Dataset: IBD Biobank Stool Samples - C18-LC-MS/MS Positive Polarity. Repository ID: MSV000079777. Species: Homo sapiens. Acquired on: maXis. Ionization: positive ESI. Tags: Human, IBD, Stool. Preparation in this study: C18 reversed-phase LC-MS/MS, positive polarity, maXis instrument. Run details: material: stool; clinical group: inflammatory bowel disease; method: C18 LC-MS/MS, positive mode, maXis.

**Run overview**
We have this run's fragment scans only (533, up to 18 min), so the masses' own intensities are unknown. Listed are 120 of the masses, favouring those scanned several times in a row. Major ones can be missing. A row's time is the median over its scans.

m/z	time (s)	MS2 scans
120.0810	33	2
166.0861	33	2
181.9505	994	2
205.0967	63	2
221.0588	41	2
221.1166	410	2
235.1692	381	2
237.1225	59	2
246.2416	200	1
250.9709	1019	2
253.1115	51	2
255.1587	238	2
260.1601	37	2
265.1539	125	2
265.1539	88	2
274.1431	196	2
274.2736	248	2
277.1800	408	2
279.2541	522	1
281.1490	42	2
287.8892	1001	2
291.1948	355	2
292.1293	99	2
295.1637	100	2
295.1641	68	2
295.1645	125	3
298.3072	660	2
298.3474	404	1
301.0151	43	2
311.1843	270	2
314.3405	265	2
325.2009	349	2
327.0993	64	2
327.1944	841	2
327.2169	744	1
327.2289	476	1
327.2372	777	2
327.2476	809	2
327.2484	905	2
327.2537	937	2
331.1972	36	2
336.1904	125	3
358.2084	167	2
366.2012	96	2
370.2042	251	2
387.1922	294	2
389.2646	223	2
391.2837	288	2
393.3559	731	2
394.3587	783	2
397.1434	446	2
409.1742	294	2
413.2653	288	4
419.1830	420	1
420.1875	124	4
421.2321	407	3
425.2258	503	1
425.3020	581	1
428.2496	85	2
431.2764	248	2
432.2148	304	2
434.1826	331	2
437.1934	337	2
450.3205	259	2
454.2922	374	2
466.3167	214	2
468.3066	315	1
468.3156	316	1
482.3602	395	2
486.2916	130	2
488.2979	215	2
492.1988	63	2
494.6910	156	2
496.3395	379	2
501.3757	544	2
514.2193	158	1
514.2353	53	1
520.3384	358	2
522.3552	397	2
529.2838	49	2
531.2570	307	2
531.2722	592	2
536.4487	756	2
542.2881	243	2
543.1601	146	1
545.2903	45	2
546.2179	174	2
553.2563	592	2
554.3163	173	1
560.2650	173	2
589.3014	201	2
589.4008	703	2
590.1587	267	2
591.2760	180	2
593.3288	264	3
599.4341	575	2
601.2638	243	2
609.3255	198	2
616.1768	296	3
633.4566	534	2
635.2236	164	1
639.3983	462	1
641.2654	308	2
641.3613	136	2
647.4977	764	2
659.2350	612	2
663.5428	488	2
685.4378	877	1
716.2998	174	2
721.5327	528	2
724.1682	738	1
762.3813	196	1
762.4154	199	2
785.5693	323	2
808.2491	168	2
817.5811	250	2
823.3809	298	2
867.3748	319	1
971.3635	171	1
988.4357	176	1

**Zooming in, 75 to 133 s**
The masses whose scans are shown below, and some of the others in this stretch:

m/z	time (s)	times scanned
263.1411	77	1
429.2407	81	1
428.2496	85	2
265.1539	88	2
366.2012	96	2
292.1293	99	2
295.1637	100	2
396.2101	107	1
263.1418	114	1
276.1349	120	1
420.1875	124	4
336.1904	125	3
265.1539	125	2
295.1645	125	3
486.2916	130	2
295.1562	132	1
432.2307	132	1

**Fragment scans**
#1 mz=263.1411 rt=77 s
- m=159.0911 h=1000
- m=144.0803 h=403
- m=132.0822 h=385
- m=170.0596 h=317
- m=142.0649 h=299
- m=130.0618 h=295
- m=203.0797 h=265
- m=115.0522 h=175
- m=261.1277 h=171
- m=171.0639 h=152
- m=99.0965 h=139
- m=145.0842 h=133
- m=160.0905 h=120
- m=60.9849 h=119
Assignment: Unassigned.

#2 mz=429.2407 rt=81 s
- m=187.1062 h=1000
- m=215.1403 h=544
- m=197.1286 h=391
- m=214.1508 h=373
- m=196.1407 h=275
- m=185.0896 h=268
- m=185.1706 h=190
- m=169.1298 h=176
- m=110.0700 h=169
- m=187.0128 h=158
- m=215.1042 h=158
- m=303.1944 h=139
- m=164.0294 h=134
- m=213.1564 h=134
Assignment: No confident match or formula.

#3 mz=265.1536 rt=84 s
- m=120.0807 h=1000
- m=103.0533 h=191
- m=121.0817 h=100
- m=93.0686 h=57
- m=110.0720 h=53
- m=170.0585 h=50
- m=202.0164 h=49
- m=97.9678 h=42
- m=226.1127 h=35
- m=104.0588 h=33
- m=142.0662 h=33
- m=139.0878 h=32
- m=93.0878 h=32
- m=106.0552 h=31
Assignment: C14H21N2O3+; most likely C14H20N2O3 as [M+H]+. No structure assigned. Estimated probability 0.98. Class: Carboxylic acids and derivatives.
Assigned peaks:
- 93.0686 C7H9+
- 103.0533 C8H7+
- 120.0807 C8H10N+
- 170.0585 C11H8NO+
Chance of each structure for C14H20N2O3 [M+H]+:
- Phenylalanylvaline, CC(C)C(NC(=O)C(N)Cc1ccccc1)C(=O)O: 0.09
- CC(C)(C)OC(=O)NC(Cc1ccccc1)C(N)=O: 0.03
- not listed: 0.88

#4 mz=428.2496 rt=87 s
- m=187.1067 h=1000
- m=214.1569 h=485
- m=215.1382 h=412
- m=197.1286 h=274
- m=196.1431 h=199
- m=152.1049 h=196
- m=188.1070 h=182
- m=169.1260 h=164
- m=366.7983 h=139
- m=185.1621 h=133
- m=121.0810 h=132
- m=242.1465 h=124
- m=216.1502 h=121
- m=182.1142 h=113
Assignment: Not annotated.

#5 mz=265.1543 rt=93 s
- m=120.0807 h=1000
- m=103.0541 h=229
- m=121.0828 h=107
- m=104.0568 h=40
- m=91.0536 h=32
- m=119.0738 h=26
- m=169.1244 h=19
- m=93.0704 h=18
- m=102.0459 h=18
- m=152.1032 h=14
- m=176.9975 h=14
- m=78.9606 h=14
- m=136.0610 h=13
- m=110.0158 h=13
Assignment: Likely Phenylalanylvaline, CC(C)C(NC(=O)C(N)Cc1ccccc1)C(=O)O or a close isomer (C14H20N2O3, [M+H]+). Estimated probability 0.75. Class: Carboxylic acids and derivatives.
Assigned peaks:
- 103.0541 C8H7+
- 120.0807 C8H10N+

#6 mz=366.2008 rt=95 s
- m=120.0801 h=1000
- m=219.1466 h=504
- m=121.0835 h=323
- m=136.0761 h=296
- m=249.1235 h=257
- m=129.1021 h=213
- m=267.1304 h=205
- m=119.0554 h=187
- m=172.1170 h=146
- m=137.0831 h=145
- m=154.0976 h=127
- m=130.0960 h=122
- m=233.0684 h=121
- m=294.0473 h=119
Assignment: Tentative composition C18H28N3O5+. Estimated probability 0.53.
Assigned peaks:
- 120.0801 C8H10N+
- 129.1021 C6H13N2O+
- 130.0960 C5H12N3O+
- 136.0761 C8H10NO+
- 137.0831 C8H11NO+•
- 154.0976 C7H12N3O+
- 233.0684 C12H11NO4+•
- 249.1235 C13H17N2O3+
Chance of each structure for C18H27N3O5 [M+H]+:
- Val-Phe-Thr, CC(C)C(N)C(=O)NC(Cc1ccccc1)C(=O)NC(C(=O)O)C(C)O: 0.09
- Phe-Val-Thr, CC(C)C(NC(=O)C(N)Cc1ccccc1)C(=O)NC(C(=O)O)C(C)O: 0.04
- not listed: 0.87

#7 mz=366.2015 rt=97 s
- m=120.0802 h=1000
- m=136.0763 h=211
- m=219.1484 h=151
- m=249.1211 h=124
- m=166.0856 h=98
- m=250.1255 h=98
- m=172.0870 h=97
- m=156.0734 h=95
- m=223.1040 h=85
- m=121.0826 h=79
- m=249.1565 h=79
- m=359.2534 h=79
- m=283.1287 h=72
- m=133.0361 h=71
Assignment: Tentative composition C18H28N3O5+. Estimated probability 0.52.
Assigned peaks:
- 120.0802 C8H10N+
- 136.0763 C8H10NO+
- 166.0856 C9H12NO2+
- 172.0870 C10H10N3+
- 219.1484 C13H19N2O+
- 249.1211 C13H17N2O3+
- 283.1287 C13H19N2O5+ (C5H9N lost)
Chance of each structure for C18H27N3O5 [M+H]+:
- Val-Phe-Thr, CC(C)C(N)C(=O)NC(Cc1ccccc1)C(=O)NC(C(=O)O)C(C)O: 0.10
- Thr-Phe-Val, CC(C)C(NC(=O)C(Cc1ccccc1)NC(=O)C(N)C(C)O)C(=O)O: 0.04
- not listed: 0.86

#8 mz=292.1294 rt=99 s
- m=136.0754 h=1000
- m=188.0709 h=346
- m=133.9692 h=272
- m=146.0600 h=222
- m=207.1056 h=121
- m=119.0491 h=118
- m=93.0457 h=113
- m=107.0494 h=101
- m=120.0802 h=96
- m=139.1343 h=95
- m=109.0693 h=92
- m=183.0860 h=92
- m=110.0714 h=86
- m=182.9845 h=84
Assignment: C14H18N3O4+; most likely C14H17N3O4 as [M+H]+. No structure assigned. This scan alone may not settle the call. Estimated probability 0.71.
Assigned peaks:
- 107.0494 C7H7O+
- 110.0714 C5H8N3+
- 119.0491 C8H7O+
- 120.0802 C8H10N+
- 136.0754 C8H10NO+
- 146.0600 C9H8NO+
- 188.0709 C11H10NO2+
Chance of each structure for C14H17N3O4 [M+H]+:
- NC(CO)C(=O)NC(Cc1c[nH]c2ccccc12)C(=O)O: 0.15
- CC(NNC(Cc1c[nH]c2ccccc12)C(=O)O)C(=O)O: 0.03
- not listed: 0.82

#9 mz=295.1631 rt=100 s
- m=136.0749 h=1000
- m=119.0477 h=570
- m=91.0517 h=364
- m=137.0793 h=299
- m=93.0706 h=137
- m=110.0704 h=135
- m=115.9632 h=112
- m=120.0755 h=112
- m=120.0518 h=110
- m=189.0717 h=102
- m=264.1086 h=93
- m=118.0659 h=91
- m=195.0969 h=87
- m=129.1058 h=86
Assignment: Tentatively H-Tyr-Ile-OH, CCC(C)C(NC(=O)C(N)Cc1ccc(O)cc1)C(=O)O or a related isomer (C15H22N2O4, [M+H]+). Estimated probability 0.58. Class: Carboxylic acids and derivatives.
Assigned peaks:
- 93.0706 C7H9+
- 118.0659 C8H8N+
- 119.0477 C8H7O+
- 136.0749 C8H10NO+

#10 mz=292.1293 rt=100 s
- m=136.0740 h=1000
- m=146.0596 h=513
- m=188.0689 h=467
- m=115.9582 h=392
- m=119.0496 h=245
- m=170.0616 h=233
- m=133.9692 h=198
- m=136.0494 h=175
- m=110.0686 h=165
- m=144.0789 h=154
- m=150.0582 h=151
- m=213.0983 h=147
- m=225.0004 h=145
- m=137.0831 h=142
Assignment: Tentative composition C14H18N3O4+. This scan alone may not settle the call.

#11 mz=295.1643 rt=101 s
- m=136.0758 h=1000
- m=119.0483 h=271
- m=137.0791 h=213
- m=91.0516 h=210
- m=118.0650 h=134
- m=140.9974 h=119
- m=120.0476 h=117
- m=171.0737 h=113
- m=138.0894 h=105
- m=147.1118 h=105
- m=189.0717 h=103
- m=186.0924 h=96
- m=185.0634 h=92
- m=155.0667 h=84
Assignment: C15H23N2O4+; most likely C15H22N2O4 as [M+H]+. No structure assigned. Estimated probability 0.92. Class: Carboxylic acids and derivatives.
Assigned peaks:
- 118.0650 C8H8N+
- 119.0483 C8H7O+
- 136.0758 C8H10NO+
- 147.1118 C6H15N2O2+

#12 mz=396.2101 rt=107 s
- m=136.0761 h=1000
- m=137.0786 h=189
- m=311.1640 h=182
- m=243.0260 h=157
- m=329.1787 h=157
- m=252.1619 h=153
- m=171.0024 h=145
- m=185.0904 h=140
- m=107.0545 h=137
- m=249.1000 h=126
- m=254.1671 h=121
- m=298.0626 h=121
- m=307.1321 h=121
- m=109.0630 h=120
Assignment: By mass alone: 136.0761 C8H10NO+.

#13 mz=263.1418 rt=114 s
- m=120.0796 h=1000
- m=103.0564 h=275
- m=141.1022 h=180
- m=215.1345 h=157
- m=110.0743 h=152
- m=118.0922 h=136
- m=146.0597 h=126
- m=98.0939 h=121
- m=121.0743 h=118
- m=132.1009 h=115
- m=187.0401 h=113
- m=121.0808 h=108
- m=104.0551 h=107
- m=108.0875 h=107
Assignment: Tentative composition C11H23N2O3S+. The call may need more than this one scan.

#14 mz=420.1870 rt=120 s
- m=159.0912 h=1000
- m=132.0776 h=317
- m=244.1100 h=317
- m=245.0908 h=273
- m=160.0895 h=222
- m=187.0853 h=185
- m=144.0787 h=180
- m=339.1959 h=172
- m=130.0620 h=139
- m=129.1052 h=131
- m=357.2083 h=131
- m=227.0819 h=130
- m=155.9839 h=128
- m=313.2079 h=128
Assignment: Tentative composition C19H26N5O6+. Estimated probability 0.54.
Assigned peaks:
- 159.0912 C10H11N2+
- 187.0853 C11H11N2O+
- 227.0819 C13H11N2O2+
- 245.0908 C13H13N2O3+

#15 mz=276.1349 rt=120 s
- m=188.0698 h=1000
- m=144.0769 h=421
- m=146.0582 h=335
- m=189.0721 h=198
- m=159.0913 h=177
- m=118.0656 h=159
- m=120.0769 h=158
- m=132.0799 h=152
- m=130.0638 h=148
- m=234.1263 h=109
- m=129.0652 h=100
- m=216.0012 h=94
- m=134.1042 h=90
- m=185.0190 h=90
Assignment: Tentative composition C14H18N3O3+. Estimated probability 0.64.
Assigned peaks:
- 118.0656 C8H8N+
- 120.0769 C3H10N3O2+
- 129.0652 C5H9N2O2+
- 130.0638 C9H8N+
- 132.0799 C9H10N+
- 144.0769 C5H10N3O2+
- 159.0913 C10H11N2+
- 188.0698 C11H10NO2+ (C3H8N2O lost)
Chance of each structure for C14H17N3O3 [M+H]+:
- Alanyl-tryptophan, CC(N)C(=O)NC(Cc1c[nH]c2ccccc12)C(=O)O: 0.40
- CNCC(=O)NC(Cc1c[nH]c2ccccc12)C(=O)O: 0.06
- tryptophylalanine, CC(NC(=O)C(N)Cc1c[nH]c2ccccc12)C(=O)O: 0.03
- not listed: 0.51

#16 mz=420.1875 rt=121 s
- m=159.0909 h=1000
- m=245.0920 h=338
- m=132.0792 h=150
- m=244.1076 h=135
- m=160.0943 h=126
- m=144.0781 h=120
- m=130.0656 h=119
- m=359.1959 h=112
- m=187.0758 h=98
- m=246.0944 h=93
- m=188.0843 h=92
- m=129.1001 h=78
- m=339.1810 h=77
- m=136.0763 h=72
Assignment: C19H26N5O6+; most likely C19H25N5O6 as [M+H]+. No structure assigned. Estimated probability 0.81. Class: Polypeptides. This scan alone may not settle the call.
Assigned peaks:
- 130.0656 C9H8N+
- 132.0792 C9H10N+
- 136.0763 C8H10NO+
- 159.0909 C10H11N2+
- 187.0758 C12H11O2+
- 244.1076 C13H14N3O2+
- 245.0920 C13H13N2O3+
- 359.1959 C18H25N5O3+•

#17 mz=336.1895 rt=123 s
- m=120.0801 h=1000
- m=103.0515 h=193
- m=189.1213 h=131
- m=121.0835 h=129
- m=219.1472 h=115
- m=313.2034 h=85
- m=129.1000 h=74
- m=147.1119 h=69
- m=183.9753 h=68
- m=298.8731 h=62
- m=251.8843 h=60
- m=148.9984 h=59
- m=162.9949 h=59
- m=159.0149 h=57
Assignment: C17H26N3O4+; most likely C17H25N3O4 as [M+H]+. No structure assigned. Estimated probability 0.77.
Assigned peaks:
- 120.0801 C8H10N+
- 147.1119 C6H15N2O2+
- 189.1213 C8H17N2O3+
- 219.1472 C13H19N2O+
Chance of each structure for C17H25N3O4 [M+H]+:
- Phe-Ala-Val, CC(NC(=O)C(N)Cc1ccccc1)C(=O)NC(C(=O)O)C(C)C: 0.05
- Phe-Gly-Ile, CCC(C)C(NC(=O)CNC(=O)C(N)Cc1ccccc1)C(=O)O: 0.05
- Phe-Val-Ala, CC(NC(=O)C(NC(=O)C(N)Cc1ccccc1)C(C)C)C(=O)O: 0.04
- not listed: 0.86

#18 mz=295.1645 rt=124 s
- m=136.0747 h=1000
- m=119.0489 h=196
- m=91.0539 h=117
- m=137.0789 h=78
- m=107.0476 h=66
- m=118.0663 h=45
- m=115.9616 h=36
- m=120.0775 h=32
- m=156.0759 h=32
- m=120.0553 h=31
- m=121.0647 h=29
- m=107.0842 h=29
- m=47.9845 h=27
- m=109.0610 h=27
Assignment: Level 3: C15H22N2O4 | [M+H]+ | H-Tyr-Leu-OH or isomer | CC(C)CC(NC(=O)C(N)Cc1ccc(O)cc1)C(=O)O Alternative with the same formula: H-Tyr-Ile-OH (CCC(C)C(NC(=O)C(N)Cc1ccc(O)cc1)C(=O)O). (Organic acids and derivatives / Carboxylic acids and derivatives).
Assigned peaks:
- 91.0539 C7H7+
- 119.0489 C8H7O+
- 121.0647 C8H9O+
- 136.0747 C8H10NO+

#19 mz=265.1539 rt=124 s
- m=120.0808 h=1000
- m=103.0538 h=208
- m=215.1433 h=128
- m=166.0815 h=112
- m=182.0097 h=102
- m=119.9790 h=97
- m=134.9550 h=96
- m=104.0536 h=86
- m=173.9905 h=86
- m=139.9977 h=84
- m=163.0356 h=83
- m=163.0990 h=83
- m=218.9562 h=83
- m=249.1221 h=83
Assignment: C14H21N2O3+; most likely C14H20N2O3 as [M+H]+. No structure assigned. Estimated probability 0.78.
Assigned peaks:
- 103.0538 C8H7+
- 120.0808 C8H10N+
- 249.1221 C13H17N2O3+ (CH4 lost)

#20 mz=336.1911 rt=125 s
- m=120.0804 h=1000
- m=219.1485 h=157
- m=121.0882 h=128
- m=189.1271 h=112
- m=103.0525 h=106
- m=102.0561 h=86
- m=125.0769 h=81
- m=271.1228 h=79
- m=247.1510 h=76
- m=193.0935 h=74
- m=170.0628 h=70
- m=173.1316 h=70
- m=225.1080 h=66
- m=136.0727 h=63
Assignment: Tentative composition C17H26N3O4+. Estimated probability 0.54.
Assigned peaks:
- 120.0804 C8H10N+
- 121.0882 C8H11N+•
- 173.1316 C13H17+
- 189.1271 C13H17O+
- 219.1485 C13H19N2O+
Chance of each structure for C17H25N3O4 [M+H]+:
- Phe-Val-Ala, CC(NC(=O)C(NC(=O)C(N)Cc1ccccc1)C(C)C)C(=O)O: 0.21
- Phe-Gly-Leu, CC(C)CC(NC(=O)CNC(=O)C(N)Cc1ccccc1)C(=O)O: 0.05
- Phe-Ala-Val, CC(NC(=O)C(N)Cc1ccccc1)C(=O)NC(C(=O)O)C(C)C: 0.04
- not listed: 0.70

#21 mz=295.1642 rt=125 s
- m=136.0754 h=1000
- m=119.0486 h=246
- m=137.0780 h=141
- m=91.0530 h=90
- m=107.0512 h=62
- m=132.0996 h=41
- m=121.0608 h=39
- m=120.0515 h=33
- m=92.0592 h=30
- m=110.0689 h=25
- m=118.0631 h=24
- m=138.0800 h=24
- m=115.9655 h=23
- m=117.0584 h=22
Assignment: H-Tyr-Leu-OH, CC(C)CC(NC(=O)C(N)Cc1ccc(O)cc1)C(=O)O or a close isomer (C15H22N2O4, [M+H]+). Estimated probability 0.92. Class: Carboxylic acids and derivatives.
Assigned peaks:
- 91.0530 C7H7+
- 119.0486 C8H7O+
- 136.0754 C8H10NO+
Chance of each structure for C15H22N2O4 [M+H]+:
- H-Tyr-Leu-OH, CC(C)CC(NC(=O)C(N)Cc1ccc(O)cc1)C(=O)O: 0.39
- H-Tyr-Ile-OH, CCC(C)C(NC(=O)C(N)Cc1ccc(O)cc1)C(=O)O: 0.09
- not listed: 0.52

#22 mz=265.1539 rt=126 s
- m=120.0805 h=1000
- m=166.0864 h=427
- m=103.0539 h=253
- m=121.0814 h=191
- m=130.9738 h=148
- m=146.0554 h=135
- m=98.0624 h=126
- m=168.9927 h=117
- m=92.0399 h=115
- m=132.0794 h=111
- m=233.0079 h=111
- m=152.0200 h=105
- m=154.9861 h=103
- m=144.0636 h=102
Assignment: C14H21N2O3+; most likely C14H20N2O3 as [M+H]+. No structure assigned. Estimated probability 0.82. Class: Carboxylic acids and derivatives.
Assigned peaks:
- 103.0539 C8H7+
- 120.0805 C8H10N+
- 132.0794 C9H10N+
- 152.0200 C6H4N2O3+•
- 166.0864 C9H12NO2+ (C5H9NO lost)
Chance of each structure for C14H20N2O3 [M+H]+:
- 2-(5-aminopentanoylamino)-3-phenylpropanoic acid, NCCCCC(=O)NC(Cc1ccccc1)C(=O)O: 0.20
- 2-(butan-2-ylcarbamoylamino)-3-phenylpropanoic acid, CCC(C)NC(=O)NC(Cc1ccccc1)C(=O)O: 0.06
- Phenamide, CC(C)(N)CC(=O)NC(Cc1ccccc1)C(=O)O: 0.05
- 2-(butylcarbamoylamino)-3-phenylpropanoic acid, CCCCNC(=O)NC(Cc1ccccc1)C(=O)O: 0.03
- 2-(4-aminopentanoylamino)-3-phenylpropanoic acid, CC(N)CCC(=O)NC(Cc1ccccc1)C(=O)O: 0.03
- not listed: 0.63

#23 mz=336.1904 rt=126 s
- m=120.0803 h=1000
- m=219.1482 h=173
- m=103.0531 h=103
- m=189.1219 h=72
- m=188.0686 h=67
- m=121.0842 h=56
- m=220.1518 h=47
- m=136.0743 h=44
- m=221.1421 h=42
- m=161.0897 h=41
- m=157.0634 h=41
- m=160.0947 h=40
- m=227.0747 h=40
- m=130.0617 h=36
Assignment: C17H26N3O4+; most likely C17H25N3O4 as [M+H]+. No structure assigned. Estimated probability 0.97.
Assigned peaks:
- 103.0531 C8H7+
- 120.0803 C8H10N+
- 136.0743 C8H10NO+
- 157.0634 C11H9O+
- 188.0686 C11H10NO2+
- 189.1219 C8H17N2O3+
- 219.1482 C13H19N2O+
Chance of each structure for C17H25N3O4 [M+H]+:
- Phe-Ala-Val, CC(NC(=O)C(N)Cc1ccccc1)C(=O)NC(C(=O)O)C(C)C: 0.10
- Phe-Val-Ala, CC(NC(=O)C(NC(=O)C(N)Cc1ccccc1)C(C)C)C(=O)O: 0.08
- not listed: 0.82

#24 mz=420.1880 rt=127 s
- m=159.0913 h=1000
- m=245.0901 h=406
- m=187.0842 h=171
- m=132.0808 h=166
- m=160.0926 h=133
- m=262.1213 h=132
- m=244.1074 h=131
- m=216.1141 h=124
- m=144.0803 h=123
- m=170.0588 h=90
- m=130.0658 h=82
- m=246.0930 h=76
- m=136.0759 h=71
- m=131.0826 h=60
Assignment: C19H26N5O6+; most likely C19H25N5O6 as [M+H]+. No structure assigned. Estimated probability 0.92. Class: Polypeptides. This scan alone may not settle the call.
Assigned peaks:
- 130.0658 C9H8N+
- 132.0808 C9H10N+
- 136.0759 C8H10NO+
- 144.0803 C10H10N+
- 159.0913 C10H11N2+
- 170.0588 C11H8NO+
- 216.1141 C14H16O2+•
- 244.1074 C13H14N3O2+
- 245.0901 C13H13N2O3+
Chance of each structure for C19H25N5O6 [M+H]+:
- CC(O)C(N)C(=O)NCC(=O)NC(Cc1c[nH]c2ccccc12)C(=O)NCC(=O)O (in silico): 0.07
- CC(O)C(NC(=O)CN)C(=O)NC(Cc1c[nH]c2ccccc12)C(=O)NCC(=O)O (in silico): 0.03
- not listed: 0.90

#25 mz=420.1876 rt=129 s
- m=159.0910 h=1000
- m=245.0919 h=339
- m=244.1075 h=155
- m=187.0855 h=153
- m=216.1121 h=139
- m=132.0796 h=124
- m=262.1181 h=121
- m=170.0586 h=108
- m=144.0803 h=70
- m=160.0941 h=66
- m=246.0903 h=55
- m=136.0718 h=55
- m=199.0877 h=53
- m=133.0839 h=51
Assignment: C19H26N5O6+; most likely C19H25N5O6 as [M+H]+. No structure assigned. Estimated probability 0.96.
Assigned peaks:
- 132.0796 C9H10N+
- 136.0718 C3H10N3O3+
- 144.0803 C10H10N+
- 159.0910 C10H11N2+
- 170.0586 C11H8NO+
- 187.0855 C11H11N2O+
- 216.1121 C12H14N3O+
- 244.1075 C13H14N3O2+
- 245.0919 C13H13N2O3+
- 246.0903 C17H12NO+
- 262.1181 C13H16N3O3+
Chance of each structure for C19H25N5O6 [M+H]+:
- CC(O)C(N)C(=O)NCC(=O)NC(Cc1c[nH]c2ccccc12)C(=O)NCC(=O)O (in silico): 0.08
- CC(O)C(NC(=O)CN)C(=O)NC(Cc1c[nH]c2ccccc12)C(=O)NCC(=O)O (in silico): 0.03
- not listed: 0.89

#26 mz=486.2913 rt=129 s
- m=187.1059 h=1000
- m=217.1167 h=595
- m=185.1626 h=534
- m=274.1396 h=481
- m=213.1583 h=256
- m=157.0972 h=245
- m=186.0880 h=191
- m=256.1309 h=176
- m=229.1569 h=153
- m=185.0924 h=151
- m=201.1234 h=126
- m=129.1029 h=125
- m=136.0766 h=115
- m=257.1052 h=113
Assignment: Tentative composition C22H40N5O7+. Estimated probability 0.52.
Assigned peaks:
- 129.1029 C6H13N2O+
- 157.0972 C7H13N2O2+
- 185.0924 C8H13N2O3+
- 201.1234 C9H17N2O3+
- 213.1583 C11H21N2O2+
- 217.1167 C9H17N2O4+
- 229.1569 C16H21O+
- 257.1052 C18H13N2+
- 274.1396 C11H20N3O5+

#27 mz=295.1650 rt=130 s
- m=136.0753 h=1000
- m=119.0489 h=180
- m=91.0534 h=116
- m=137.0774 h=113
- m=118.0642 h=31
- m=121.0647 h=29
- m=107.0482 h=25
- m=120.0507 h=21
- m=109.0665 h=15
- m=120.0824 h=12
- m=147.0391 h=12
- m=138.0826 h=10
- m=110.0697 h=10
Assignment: Level 2: H-Tyr-Leu-OH | C15H22N2O4 | [M+H]+ | CC(C)CC(NC(=O)C(N)Cc1ccc(O)cc1)C(=O)O The spectrum does not separate it from H-Tyr-Ile-OH (CCC(C)C(NC(=O)C(N)Cc1ccc(O)cc1)C(=O)O).
Assigned peaks:
- 91.0534 C7H7+
- 119.0489 C8H7O+
- 121.0647 C8H9O+
- 136.0753 C8H10NO+
- 147.0391 C4H7N2O4+

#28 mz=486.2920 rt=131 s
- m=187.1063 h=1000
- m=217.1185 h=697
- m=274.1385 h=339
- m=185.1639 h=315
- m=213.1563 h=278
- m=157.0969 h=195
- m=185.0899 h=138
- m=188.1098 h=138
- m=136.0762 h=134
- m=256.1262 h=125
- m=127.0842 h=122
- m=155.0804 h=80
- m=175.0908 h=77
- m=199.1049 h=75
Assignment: C22H40N5O7+; most likely C22H39N5O7 as [M+H]+. No structure assigned. This scan alone may not settle the call. Estimated probability 0.73.
Assigned peaks:
- 136.0762 C8H10NO+
- 155.0804 C7H11N2O2+
- 157.0969 C7H13N2O2+
- 185.0899 C6H11N5O2+•
- 185.1639 C10H21N2O+
- 187.1063 C8H15N2O3+
- 217.1185 C9H17N2O4+
- 274.1385 C11H20N3O5+
Chance of each structure for C22H39N5O7 [M+H]+:
- CC(C)CC(NC(=O)C(N)C(C)C)C(=O)NC(CO)C(=O)N1CCCC1C(=O)NC(C)C(=O)O: 0.25
- CCC(C)C(NC(=O)C(N)C(C)C)C(=O)NC(CO)C(=O)N1CCCC1C(=O)NC(C)C(=O)O (in silico): 0.04
- not listed: 0.71

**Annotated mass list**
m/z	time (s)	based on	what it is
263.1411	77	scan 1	unassigned
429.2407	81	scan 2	unassigned
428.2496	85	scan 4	unassigned
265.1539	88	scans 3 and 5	likely Phenylalanylvaline or an isomer, C14H20N2O3 [M+H]+
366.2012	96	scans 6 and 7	tentatively C18H28N3O5+
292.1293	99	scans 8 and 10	probably C14H17N3O4 [M+H]+
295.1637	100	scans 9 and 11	tentatively H-Tyr-Ile-OH or an isomer, C15H22N2O4 [M+H]+
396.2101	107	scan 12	unassigned
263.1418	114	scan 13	tentatively C11H23N2O3S+
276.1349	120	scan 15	tentatively C14H18N3O3+
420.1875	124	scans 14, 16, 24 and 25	probably C19H25N5O6 [M+H]+
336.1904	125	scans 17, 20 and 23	probably C17H25N3O4 [M+H]+
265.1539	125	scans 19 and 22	probably C14H20N2O3 [M+H]+
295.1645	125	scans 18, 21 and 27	H-Tyr-Leu-OH or an isomer, C15H22N2O4 [M+H]+
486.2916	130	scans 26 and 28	probably C22H39N5O7 [M+H]+
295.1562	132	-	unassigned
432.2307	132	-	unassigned